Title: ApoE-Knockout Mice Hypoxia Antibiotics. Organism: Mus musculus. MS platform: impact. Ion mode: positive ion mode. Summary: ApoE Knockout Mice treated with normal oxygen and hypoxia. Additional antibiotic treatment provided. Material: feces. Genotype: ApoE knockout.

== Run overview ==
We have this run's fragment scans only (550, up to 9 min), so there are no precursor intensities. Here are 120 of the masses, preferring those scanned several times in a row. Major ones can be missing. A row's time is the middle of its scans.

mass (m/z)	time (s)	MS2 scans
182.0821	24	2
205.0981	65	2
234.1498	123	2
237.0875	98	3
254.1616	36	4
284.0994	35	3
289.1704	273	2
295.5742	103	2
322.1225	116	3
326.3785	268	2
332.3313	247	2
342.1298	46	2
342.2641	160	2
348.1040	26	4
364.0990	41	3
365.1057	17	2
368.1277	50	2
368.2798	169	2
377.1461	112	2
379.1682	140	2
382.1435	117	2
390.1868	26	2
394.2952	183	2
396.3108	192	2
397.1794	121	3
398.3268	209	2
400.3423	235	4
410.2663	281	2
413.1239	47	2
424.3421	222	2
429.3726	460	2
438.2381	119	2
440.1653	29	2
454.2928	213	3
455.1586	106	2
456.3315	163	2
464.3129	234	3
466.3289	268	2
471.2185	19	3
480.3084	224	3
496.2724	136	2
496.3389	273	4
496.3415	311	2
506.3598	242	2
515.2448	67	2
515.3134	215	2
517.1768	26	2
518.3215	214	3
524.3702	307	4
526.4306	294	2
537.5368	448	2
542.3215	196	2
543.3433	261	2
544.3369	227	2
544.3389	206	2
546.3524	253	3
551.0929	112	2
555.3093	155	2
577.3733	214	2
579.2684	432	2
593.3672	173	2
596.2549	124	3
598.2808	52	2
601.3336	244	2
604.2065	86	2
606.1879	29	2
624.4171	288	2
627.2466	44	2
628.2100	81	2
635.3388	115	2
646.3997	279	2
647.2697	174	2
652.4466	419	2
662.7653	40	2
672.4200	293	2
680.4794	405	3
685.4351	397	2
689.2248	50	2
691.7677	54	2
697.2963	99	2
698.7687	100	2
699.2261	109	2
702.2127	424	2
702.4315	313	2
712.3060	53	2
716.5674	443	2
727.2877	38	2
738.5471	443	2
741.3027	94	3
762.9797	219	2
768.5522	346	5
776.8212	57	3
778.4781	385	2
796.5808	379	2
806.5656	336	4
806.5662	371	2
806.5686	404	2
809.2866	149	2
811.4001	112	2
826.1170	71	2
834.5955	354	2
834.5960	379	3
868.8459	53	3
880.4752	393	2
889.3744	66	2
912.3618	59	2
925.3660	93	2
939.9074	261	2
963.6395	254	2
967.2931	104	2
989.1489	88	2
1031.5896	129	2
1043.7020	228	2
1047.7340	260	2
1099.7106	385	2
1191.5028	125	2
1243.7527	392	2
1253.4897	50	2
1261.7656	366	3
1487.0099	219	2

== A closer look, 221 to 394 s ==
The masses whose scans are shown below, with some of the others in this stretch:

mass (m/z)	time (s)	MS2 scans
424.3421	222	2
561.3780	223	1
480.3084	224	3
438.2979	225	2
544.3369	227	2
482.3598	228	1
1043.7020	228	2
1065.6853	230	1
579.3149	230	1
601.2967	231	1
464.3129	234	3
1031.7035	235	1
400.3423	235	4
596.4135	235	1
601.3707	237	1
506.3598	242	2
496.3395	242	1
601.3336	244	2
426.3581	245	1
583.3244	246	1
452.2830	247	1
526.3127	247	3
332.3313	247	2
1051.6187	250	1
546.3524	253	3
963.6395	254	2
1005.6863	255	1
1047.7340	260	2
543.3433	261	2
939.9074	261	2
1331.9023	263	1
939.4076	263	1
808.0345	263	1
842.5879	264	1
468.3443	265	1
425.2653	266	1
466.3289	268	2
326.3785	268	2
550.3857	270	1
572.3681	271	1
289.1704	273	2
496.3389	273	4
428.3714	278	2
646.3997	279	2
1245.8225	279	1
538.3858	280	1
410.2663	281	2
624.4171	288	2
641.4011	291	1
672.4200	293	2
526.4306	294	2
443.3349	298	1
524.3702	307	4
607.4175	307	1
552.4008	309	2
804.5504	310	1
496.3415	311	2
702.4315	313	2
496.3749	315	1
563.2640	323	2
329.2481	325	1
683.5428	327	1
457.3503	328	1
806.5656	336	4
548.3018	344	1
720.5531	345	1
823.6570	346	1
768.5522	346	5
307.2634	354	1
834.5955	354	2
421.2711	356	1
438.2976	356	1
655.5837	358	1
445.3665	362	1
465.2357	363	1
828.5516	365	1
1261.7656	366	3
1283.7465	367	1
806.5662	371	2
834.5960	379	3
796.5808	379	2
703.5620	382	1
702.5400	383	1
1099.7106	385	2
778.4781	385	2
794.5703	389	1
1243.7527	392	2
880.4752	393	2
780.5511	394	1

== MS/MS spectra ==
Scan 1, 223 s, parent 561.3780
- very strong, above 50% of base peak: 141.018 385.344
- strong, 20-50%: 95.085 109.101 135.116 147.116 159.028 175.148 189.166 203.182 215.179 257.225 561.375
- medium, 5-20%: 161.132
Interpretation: Tentative composition C33H53O7+. Confidence 0.53.
Peak formulas, by exact mass:
  95.085 C7H11+
  109.101 C8H13+
  141.018 C6H5O4+
  147.116 C11H15+
  159.028 C6H7O5+
  161.132 C12H17+
  175.148 C13H19+
  215.179 C16H23+
  257.225 C19H29+
  561.375 C33H53O7+ precursor

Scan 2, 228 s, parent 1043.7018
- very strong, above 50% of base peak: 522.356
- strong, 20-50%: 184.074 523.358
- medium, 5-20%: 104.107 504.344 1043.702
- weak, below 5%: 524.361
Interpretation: Composition C52H105N2O14P2+; not identified further. Some main peaks are unassigned, so the spectrum may be mixed.

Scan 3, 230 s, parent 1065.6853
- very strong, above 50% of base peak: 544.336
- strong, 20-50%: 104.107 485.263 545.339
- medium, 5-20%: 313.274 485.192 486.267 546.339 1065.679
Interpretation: Composition C52H104N2NaO14P2+; not identified further. Some main peaks are unassigned, so the spectrum may be mixed.

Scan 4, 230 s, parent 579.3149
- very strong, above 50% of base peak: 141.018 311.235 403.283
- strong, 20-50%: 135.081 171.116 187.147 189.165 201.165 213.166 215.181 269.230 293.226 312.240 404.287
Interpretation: Tentative composition C31H47O10+. Confidence 0.88.
Peak formulas, by exact mass:
  135.081 C9H11O+
  141.018 C6H5O4+
  171.116 C13H15+
  187.147 C14H19+
  189.165 C14H21+
  201.165 C15H21+
  215.181 C16H23+
  293.226 C22H29+
  403.283 C25H39O4+

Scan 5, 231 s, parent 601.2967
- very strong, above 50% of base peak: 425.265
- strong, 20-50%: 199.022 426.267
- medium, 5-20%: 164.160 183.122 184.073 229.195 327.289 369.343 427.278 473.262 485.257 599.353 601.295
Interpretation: Tentative composition C31H46NaO10+. Another ion of the same compound would help confirm this. Confidence 0.86.
Peak formulas, by exact mass:
  199.022 C6H8NaO6+
  229.195 C17H25+
  327.289 C20H39O3+
  425.265 C25H38NaO4+
  601.295 C31H46NaO10+ precursor

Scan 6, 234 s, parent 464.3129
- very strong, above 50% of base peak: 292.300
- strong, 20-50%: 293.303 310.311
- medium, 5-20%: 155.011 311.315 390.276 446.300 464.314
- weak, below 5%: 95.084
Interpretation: Likely the lipid LPE O-18:2 (C23H46NO6P, [M+H]+). Confidence 0.89.
Peak formulas, by exact mass:
  155.011 C3H8O5P+
  292.300 C20H38N+
  310.311 C20H40NO+
  390.276 C20H41NO4P+ (C3H6O2 lost)
  464.314 C23H47NO6P+ precursor

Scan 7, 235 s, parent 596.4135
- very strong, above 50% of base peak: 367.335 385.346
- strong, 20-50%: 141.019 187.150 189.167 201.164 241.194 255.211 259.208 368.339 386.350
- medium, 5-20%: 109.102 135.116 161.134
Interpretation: Tentative composition C33H58NO8+. This scan alone may not settle the call. Confidence 0.77.
Peak formulas, by exact mass:
  109.102 C8H13+
  161.134 C12H17+
  201.164 C15H21+
  255.211 C19H27+
  367.335 C27H43+
  385.346 C27H45O+

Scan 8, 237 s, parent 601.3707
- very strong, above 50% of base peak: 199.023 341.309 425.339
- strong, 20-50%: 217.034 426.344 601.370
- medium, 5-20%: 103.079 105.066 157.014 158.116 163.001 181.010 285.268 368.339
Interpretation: Tentative composition C33H54NaO8+. This scan alone may not settle the call. Confidence 0.89.
Peak formulas, by exact mass:
  157.014 C6H5O5+
  163.001 C6H4NaO4+
  199.023 C8H7O6+
  217.034 C8H9O7+
  425.339 C27H46NaO2+
  601.370 C33H54NaO8+ precursor

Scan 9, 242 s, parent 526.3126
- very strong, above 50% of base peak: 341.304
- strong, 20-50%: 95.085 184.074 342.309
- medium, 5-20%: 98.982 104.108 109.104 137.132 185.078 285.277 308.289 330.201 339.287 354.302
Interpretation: Tentatively the lipid LPS 18:0 (C24H48NO9P, [M+H]+). Confidence 0.56.
Peak formulas, by exact mass:
  95.085 C7H11+
  104.108 C5H14NO+
  137.132 C10H17+
  184.074 C5H15NO4P+
  285.277 C18H37O2+
  341.304 C21H41O3+
  354.302 C21H40NO3+

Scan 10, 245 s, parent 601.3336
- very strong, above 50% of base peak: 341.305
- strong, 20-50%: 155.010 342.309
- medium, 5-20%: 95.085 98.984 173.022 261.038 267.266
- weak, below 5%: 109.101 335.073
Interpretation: Likely the lipid LPI 18:0 (C27H53O12P, [M+H]+). Confidence 0.76.
Peak formulas, by exact mass:
  98.984 H4O4P+
  109.101 C8H13+
  155.010 C3H8O5P+
  173.022 C3H10O6P+
  261.038 C6H14O9P+
  335.073 C9H20O11P+
  341.305 C21H41O3+

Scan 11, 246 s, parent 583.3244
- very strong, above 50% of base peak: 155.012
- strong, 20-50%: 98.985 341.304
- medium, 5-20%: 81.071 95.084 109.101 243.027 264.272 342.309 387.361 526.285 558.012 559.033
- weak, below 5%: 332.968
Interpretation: Elutes with scan 10, and the two masses fit one molecule, C27H53O12P, as [M+H]+ there and [M+H-H2O]+ here. From this scan alone: Tentative composition C32H48NaO8+. Confidence 0.54.
Peak formulas, by exact mass:
  81.071 C6H9+
  109.101 C8H13+
  243.027 C11H8NaO5+
  341.304 C21H41O3+

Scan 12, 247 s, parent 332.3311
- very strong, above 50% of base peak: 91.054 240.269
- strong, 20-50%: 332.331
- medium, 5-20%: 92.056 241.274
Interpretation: Composition C23H42N+; not identified further. Confidence 0.97. Class: Benzene and substituted derivatives. This scan alone may not settle the call.
Peak formulas, by exact mass:
  91.054 C7H7+
  240.269 C16H34N+ (C7H8 lost)
  332.331 C23H42N+ precursor

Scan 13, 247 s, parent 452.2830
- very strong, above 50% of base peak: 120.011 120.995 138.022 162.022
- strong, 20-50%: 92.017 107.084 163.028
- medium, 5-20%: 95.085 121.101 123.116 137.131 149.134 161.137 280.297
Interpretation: Tentatively CC(=O)NC(CS(=O)CC=C(C)CCC=C(C)CCC=C(C)CCC=C(C)C)C(=O)O (C25H41NO4S, [M+H]+). Confidence 0.54.
Chance of each structure for C25H41NO4S [M+H]+:
  CC(=O)NC(CS(=O)CC=C(C)CCC=C(C)CCC=C(C)CCC=C(C)C)C(=O)O (0.54)
  something else (0.46)
Peak formulas, by exact mass:
  92.017 C2H6NOS+
  95.085 C7H11+
  120.011 C3H6NO2S+
  120.995 C3H5O3S+
  121.101 C9H13+
  138.022 C3H8NO3S+
  161.137 C9H21S+
  162.022 C5H8NO3S+

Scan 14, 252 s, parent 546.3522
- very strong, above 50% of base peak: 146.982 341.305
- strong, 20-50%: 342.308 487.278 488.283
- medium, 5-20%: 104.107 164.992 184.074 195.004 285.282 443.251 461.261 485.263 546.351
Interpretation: Likely the lipid LPC 18:0 (C26H54NO7P, [M+Na]+). Confidence 0.76.
Peak formulas, by exact mass:
  104.107 C5H14NO+
  146.982 C2H5NaO4P+
  164.992 C2H7NaO5P+
  341.305 C21H41O3+
  487.278 C23H45NaO7P+ (C3H9N lost)
  546.351 C26H54NNaO7P+ precursor

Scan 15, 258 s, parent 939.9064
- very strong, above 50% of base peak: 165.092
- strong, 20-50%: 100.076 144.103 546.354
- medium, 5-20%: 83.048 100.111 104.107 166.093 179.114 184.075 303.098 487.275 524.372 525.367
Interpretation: Small ions: 165.092 C10H13O2+, 144.103 C7H14NO2+, 104.107 C5H14NO+, 100.076 C5H10NO+. No formula scored well. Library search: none.

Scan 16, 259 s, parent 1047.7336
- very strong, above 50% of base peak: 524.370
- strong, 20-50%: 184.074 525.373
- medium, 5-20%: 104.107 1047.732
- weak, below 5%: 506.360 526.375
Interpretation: Composition C52H109N2O14P2+; not identified further. Some main peaks are unassigned, so the spectrum may be mixed.

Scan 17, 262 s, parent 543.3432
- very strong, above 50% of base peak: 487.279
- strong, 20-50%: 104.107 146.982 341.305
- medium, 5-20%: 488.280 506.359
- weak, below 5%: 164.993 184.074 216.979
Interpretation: Tentatively the lipid LPS 18:0 (C24H48NO9P, [M+NH4]+). Another ion of the same compound would help confirm this. Confidence 0.62.
Peak formulas, by exact mass:
  104.107 C5H14NO+
  184.074 C5H15NO4P+
  341.305 C21H41O3+
  487.279 C20H44N2O9P+ (C4H8 lost)

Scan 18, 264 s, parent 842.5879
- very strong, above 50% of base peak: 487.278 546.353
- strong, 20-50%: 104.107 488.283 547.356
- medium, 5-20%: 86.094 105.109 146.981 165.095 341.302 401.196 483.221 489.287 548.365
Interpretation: Tentative composition C46H85NO10P+. This scan alone may not settle the call.

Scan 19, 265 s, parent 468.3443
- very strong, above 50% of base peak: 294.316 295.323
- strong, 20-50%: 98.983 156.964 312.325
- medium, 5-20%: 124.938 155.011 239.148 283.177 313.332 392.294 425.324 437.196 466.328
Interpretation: Tentative composition C23H51NO6P+. Confidence 0.85.
Peak formulas, by exact mass:
  155.011 C3H8O5P+
  294.316 C20H40N+
  312.325 C20H42NO+
  392.294 C20H43NO4P+ (C3H8O2 lost)

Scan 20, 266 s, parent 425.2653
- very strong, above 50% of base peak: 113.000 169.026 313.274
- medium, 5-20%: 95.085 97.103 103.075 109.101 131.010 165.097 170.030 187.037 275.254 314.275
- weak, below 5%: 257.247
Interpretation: Tentatively CCCCCCCCCCCCCCCC(=O)OCC(O)COP(=O)(O)OC or a related isomer (C20H41O7P, [M+H]+). Confidence 0.60. Class: Glycerophospholipids.
Peak formulas, by exact mass:
  95.085 C7H11+
  103.075 C5H11O2+
  109.101 C8H13+
  113.000 CH6O4P+
  131.010 CH8O5P+
  169.026 C4H10O5P+
  187.037 C4H12O6P+
  257.247 C16H33O2+
  313.274 C19H37O3+

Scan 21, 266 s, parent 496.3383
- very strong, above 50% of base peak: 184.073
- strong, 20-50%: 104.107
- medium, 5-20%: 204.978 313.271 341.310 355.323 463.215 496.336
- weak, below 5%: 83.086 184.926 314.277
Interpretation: Composition C24H51NO7P+; not identified further. Confidence 0.98. Class: Glycerophospholipids. This scan alone may not settle the call.
Peak formulas, by exact mass:
  83.086 C6H11+
  104.107 C5H14NO+
  184.073 C5H15NO4P+
  496.336 C24H51NO7P+ precursor

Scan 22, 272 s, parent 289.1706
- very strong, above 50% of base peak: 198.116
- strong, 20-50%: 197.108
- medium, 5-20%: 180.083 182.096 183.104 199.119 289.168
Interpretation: Tentatively DTPD, Cc1ccccc1Nc1ccc(Nc2ccccc2C)cc1 (C20H20N2, [M+H]+). Confidence 0.68. Class: Benzene and substituted derivatives.
Chance of each structure for C20H20N2 [M+H]+:
  DTPD, Cc1ccccc1Nc1ccc(Nc2ccccc2C)cc1 (0.68)
  1-N,4-N-bis(4-methylphenyl)benzene-1,4-diamine, Cc1ccc(Nc2ccc(Nc3ccc(C)cc3)cc2)cc1 (0.08)
  1-N,4-N-bis(3-methylphenyl)benzene-1,4-diamine, Cc1cccc(Nc2ccc(Nc3cccc(C)c3)cc2)c1 (0.03)
  something else (0.21)
Peak formulas, by exact mass:
  182.096 C13H12N+
  183.104 C13H13N+•
  197.108 C13H13N2+ (C7H8 lost)
  198.116 C13H14N2+•
  289.168 C20H21N2+ precursor

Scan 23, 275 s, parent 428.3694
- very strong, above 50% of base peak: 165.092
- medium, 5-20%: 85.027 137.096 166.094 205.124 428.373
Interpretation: Small ions: 165.092 C10H13O2+, 137.096 C9H13O+. No formula scored well. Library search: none.

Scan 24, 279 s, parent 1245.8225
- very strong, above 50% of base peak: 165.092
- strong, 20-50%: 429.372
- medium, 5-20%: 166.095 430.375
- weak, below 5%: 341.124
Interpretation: Tentative composition C70H117O18+. Confidence 0.77. Class: Prenol lipids.
Peak formulas, by exact mass:
  165.092 C10H13O2+
  341.124 C16H21O8+
  429.372 C29H49O2+

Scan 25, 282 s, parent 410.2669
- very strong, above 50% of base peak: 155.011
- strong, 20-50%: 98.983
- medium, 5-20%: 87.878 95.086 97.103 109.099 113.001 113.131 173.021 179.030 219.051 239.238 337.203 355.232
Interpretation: Tentative composition C19H41NO6P+. This scan alone may not settle the call. Confidence 0.89.
Peak formulas, by exact mass:
  95.086 C7H11+
  155.011 C3H8O5P+
  173.021 C3H10O6P+
  239.238 C16H31O+

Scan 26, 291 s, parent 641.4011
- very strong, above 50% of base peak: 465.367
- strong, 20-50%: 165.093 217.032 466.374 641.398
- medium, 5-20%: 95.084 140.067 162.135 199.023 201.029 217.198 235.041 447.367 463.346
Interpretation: Tentative composition C36H58NaO8+. This scan alone may not settle the call.

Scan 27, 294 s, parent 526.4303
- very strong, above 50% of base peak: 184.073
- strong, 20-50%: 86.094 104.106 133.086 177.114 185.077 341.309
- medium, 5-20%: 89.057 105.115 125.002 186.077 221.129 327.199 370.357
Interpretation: Small ions: 133.086 C6H13O3+, 104.106 C5H14NO+. No formula scored well. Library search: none.

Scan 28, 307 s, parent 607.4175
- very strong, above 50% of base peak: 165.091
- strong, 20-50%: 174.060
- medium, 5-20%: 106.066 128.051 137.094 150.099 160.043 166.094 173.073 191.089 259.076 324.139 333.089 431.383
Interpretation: Composition C35H59O8+; not identified further. This scan alone may not settle the call. Confidence 0.95.
Peak formulas, by exact mass:
  165.091 C10H13O2+
  259.076 C18H11O2+

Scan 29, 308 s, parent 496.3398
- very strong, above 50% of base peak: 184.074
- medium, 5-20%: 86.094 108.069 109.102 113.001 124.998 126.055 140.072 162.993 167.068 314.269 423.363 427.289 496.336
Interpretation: Composition C24H51NO7P+; not identified further. Confidence 0.98. Class: Glycerophospholipids. This scan alone may not settle the call.
Peak formulas, by exact mass:
  126.055 C6H8NO2+
  184.074 C5H15NO4P+
  314.269 C18H36NO3+
  496.336 C24H51NO7P+ precursor

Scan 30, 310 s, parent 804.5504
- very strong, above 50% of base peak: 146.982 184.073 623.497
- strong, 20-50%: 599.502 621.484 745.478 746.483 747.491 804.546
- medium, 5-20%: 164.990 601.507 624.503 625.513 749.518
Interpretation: Tentative composition C46H79NO8P+. Confidence 0.87. Class: Glycerophospholipids. This scan alone may not settle the call.
Peak formulas, by exact mass:
  184.073 C5H15NO4P+
  599.502 C39H67O4+
  745.478 C43H70O8P+ (C3H9N lost)
  749.518 C46H72NO5P+•
  804.546 C46H79NO8P+ precursor

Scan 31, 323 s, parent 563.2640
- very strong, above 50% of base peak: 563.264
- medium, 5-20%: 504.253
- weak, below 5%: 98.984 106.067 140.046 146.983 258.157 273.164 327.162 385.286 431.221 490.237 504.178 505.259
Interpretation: Tentative composition C34H35N4O4+. This scan alone may not settle the call.

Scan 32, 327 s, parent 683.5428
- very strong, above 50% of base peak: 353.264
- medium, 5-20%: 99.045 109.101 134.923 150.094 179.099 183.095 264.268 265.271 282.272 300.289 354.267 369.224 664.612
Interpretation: Composition C38H76NaO8+; not identified further. This scan alone may not settle the call.

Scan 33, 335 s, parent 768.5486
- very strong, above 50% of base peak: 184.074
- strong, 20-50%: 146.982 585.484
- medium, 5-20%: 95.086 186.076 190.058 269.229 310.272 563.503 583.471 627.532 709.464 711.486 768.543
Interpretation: Tentative composition C43H79NO8P+. Confidence 0.83. Class: Glycerophospholipids. This scan alone may not settle the call.
Peak formulas, by exact mass:
  95.086 C7H11+
  184.074 C5H15NO4P+
  563.503 C36H67O4+
  627.532 C41H71O4+

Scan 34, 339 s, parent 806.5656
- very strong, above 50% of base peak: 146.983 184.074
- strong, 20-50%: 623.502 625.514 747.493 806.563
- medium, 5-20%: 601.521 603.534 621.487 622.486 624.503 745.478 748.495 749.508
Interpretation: Tentative composition C46H81NO8P+. Confidence 0.63. Class: Glycerophospholipids.
Peak formulas, by exact mass:
  184.074 C5H15NO4P+
  601.521 C39H69O4+
  603.534 C39H71O4+
  622.486 C40H64NO4+
  747.493 C43H72O8P+ (C3H9N lost)
  748.495 C42H71NO8P+ (C4H10 lost)
  749.508 C43H74O8P+ (C3H7N lost)
  806.563 C46H81NO8P+ precursor

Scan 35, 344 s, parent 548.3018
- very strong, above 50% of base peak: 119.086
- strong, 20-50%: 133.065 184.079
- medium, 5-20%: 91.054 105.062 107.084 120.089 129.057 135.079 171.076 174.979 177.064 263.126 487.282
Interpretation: Small ions: 171.076 C7H11N2O3+, 119.086 C9H11+, 91.054 C7H7+. No formula scored well. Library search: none.

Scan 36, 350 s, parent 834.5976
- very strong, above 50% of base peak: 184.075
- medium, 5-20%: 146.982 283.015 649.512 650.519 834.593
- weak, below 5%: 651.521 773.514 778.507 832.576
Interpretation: Likely the lipid PC 40:6 (C48H84NO8P, [M+H]+). Confidence 0.88.
Peak formulas, by exact mass:
  184.075 C5H15NO4P+
  283.015 C15H8O4P+
  834.593 C48H85NO8P+ precursor

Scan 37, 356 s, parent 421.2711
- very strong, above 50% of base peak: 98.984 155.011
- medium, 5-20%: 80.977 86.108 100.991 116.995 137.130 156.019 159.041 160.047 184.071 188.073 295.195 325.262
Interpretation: Likely formula C21H41O6P ([M+H]+, ion C21H42O6P+). Confidence 0.76.
Chance of each structure for C21H41O6P [M+H]+:
  CPA(18:0/0:0), CCCCCCCCCCCCCCCCCC(=O)OCC1COP(=O)(O)O1 (0.34)
  CCCCCCCC=CCCCCCCCCC1OCC(COP(=O)(O)O)O1 (0.08)
  something else (0.58)
Peak formulas, by exact mass:
  98.984 H4O4P+
  155.011 C3H8O5P+
  159.041 C3H12O5P+

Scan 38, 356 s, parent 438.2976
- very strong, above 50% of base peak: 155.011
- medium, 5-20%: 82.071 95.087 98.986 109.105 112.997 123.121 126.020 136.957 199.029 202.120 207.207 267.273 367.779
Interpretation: Elutes with scan 37, and the two masses fit one molecule, C21H41O6P, as [M+H]+ there and [M+NH4]+ here. That would make the ion C21H45NO6P+.
Peak formulas, by exact mass:
  126.020 C5H4NO3+
  155.011 C3H8O5P+

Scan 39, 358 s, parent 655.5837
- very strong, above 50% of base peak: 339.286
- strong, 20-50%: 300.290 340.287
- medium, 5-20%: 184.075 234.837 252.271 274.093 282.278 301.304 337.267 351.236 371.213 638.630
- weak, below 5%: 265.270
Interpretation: Tentative composition C38H80NaO6+. This scan alone may not settle the call. Confidence 0.89.
Peak formulas, by exact mass:
  339.286 C19H40NaO3+

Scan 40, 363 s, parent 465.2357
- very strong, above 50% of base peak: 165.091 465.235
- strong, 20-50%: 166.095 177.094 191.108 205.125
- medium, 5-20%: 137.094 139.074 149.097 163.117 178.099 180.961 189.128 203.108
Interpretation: Small ions: 149.097 C10H13O+. No formula scored well. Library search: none.

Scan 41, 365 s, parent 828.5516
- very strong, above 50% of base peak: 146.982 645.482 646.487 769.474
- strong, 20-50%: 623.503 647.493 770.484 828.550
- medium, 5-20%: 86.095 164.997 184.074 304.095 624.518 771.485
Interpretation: Composition C46H80NNaO8P+; not identified further. Confidence 0.98. Class: Glycerophospholipids.
Peak formulas, by exact mass:
  146.982 C2H5NaO4P+
  770.484 C43H72NaO8P+•
  771.485 C42H71NNaO8P+•
  828.550 C46H80NNaO8P+ precursor

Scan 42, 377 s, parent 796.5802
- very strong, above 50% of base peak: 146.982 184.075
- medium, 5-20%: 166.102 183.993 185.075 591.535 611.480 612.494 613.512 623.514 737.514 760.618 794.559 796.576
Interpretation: Tentative composition C45H83NO8P+.

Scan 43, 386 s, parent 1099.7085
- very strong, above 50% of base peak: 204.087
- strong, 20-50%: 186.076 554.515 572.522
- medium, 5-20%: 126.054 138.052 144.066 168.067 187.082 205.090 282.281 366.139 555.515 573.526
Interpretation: Likely formula C54H102N2O20 ([M+H]+, ion C54H103N2O20+). Confidence 0.70.
Peak formulas, by exact mass:
  144.066 C6H10NO3+
  186.076 C8H12NO4+
  204.087 C8H14NO5+
  366.139 C14H24NO10+

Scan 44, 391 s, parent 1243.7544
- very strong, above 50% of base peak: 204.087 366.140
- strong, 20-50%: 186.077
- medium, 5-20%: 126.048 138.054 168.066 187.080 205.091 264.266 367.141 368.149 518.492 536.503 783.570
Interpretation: Tentatively iGb4Cer t18:0/16:1, CCCCCCC=CCCCCCCCC(=O)NC(COC1OC(CO)C(OC2OC(CO)C(O)C(OC3OC(CO)C(O)C(OC4OC(CO)C(O)C(O)C4NC(C)=O)C3O)C2O)C(O)C1O)C(O)C(O)CCCCCCCCCCCCCC or a related isomer (C60H110N2O24, [M+H]+). Confidence 0.51. Class: Sphingolipids. This scan alone may not settle the call.
Peak formulas, by exact mass:
  168.066 C8H10NO3+
  186.077 C8H12NO4+
  204.087 C8H14NO5+
  366.140 C14H24NO10+
  368.149 C21H22NO5+
  518.492 C34H64NO2+

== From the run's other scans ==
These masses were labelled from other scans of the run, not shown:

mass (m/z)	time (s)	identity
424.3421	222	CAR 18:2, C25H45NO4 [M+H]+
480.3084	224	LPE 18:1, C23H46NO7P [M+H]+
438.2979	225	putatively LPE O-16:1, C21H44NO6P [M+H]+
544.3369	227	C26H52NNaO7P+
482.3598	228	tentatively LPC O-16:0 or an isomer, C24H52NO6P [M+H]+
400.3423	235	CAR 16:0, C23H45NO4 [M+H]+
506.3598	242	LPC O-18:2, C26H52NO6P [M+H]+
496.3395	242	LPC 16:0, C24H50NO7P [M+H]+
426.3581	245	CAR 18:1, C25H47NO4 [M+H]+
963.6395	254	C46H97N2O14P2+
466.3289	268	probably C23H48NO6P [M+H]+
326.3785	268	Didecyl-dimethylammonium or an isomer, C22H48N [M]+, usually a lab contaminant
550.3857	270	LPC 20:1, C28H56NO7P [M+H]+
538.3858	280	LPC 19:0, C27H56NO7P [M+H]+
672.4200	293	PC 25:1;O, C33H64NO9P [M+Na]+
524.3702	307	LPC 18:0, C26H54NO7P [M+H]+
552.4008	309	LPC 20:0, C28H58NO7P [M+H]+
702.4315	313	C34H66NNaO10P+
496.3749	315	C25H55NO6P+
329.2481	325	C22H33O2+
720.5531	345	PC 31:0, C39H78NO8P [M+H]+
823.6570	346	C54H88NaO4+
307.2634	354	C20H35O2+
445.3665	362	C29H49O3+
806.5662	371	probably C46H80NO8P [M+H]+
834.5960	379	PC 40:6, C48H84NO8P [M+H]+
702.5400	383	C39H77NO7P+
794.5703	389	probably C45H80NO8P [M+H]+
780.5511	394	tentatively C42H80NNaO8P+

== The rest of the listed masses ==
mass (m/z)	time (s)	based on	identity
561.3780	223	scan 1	tentatively C33H53O7+
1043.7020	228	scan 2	probably C52H105N2O14P2+ (the spectrum may be mixed)
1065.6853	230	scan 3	probably C52H104N2NaO14P2+ (the spectrum may be mixed)
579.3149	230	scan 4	tentatively C31H47O10+
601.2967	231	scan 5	tentatively C31H46NaO10+
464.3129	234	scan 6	likely LPE O-18:2, C23H46NO6P [M+H]+
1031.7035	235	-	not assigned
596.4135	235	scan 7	tentatively C33H58NO8+
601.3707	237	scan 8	tentatively C33H54NaO8+
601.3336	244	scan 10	likely LPI 18:0, C27H53O12P [M+H]+
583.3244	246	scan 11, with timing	tentatively C32H48NaO8+, though it may just be [M+H-H2O]+ of the molecule that gives 601.3336 (likely LPI 18:0)
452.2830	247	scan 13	tentatively CC(=O)NC(CS(=O)CC=C(C)CCC=C(C)CCC=C(C)CCC=C(C)C)C(=O)O, C25H41NO4S [M+H]+
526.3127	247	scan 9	tentatively LPS 18:0, C24H48NO9P [M+H]+
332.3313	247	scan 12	probably C23H42N+
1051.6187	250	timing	probably [2M+H]+ of the molecule that gives 526.3127 (tentatively LPS 18:0)
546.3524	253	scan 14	likely LPC 18:0, C26H54NO7P [M+Na]+
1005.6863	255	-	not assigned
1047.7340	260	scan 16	probably C52H109N2O14P2+ (the spectrum may be mixed)
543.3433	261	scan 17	tentatively LPS 18:0, C24H48NO9P [M+NH4]+
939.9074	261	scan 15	not assigned
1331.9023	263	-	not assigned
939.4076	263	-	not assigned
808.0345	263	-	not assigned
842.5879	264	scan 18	tentatively C46H85NO10P+
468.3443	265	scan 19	tentatively C23H51NO6P+
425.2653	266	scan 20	tentatively CCCCCCCCCCCCCCCC(=O)OCC(O)COP(=O)(O)OC or an isomer, C20H41O7P [M+H]+
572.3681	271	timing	probably [M+Na]+ of the molecule that gives 550.3857 (LPC 20:1)
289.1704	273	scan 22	tentatively DTPD, C20H20N2 [M+H]+, usually a lab contaminant
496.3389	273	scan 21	probably C24H51NO7P+
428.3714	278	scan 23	not assigned
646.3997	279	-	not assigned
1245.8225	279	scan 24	tentatively C70H117O18+
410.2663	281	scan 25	tentatively C19H41NO6P+
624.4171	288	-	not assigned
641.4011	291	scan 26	tentatively C36H58NaO8+
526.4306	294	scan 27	not assigned
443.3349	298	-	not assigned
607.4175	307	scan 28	probably C35H59O8+
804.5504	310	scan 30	tentatively C46H79NO8P+
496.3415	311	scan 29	probably C24H51NO7P+
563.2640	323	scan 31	tentatively C34H35N4O4+
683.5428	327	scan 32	probably C38H76NaO8+
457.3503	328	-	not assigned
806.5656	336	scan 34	tentatively C46H81NO8P+
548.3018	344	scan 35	not assigned
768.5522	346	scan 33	tentatively C43H79NO8P+
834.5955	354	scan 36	likely PC 40:6, C48H84NO8P [M+H]+
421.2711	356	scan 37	probably C21H41O6P [M+H]+
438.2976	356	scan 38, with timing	probably [M+NH4]+ of the molecule that gives 421.2711 (C21H41O6P)
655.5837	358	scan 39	tentatively C38H80NaO6+
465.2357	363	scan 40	not assigned
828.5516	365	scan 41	C46H80NNaO8P+
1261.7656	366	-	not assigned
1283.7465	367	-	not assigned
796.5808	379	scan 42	tentatively C45H83NO8P+
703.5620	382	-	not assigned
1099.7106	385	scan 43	probably C54H102N2O20 [M+H]+
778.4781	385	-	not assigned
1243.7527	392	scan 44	tentatively iGb4Cer t18:0/16:1 or an isomer, C60H110N2O24 [M+H]+
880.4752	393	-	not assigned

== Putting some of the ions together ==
- At 247 s, 2 masses probably come from one molecule, tentatively LPS 18:0 (C24H48NO9P): 526.3127 [M+H]+ and 1051.6187 [2M+H]+.
- At 270 s, 2 masses probably come from one molecule, LPC 20:1 (C28H56NO7P): 550.3857 [M+H]+ and 572.3681 [M+Na]+.
- At 356 s, 2 masses probably come from one molecule, C21H41O6P: 421.2711 [M+H]+ and 438.2976 [M+NH4]+.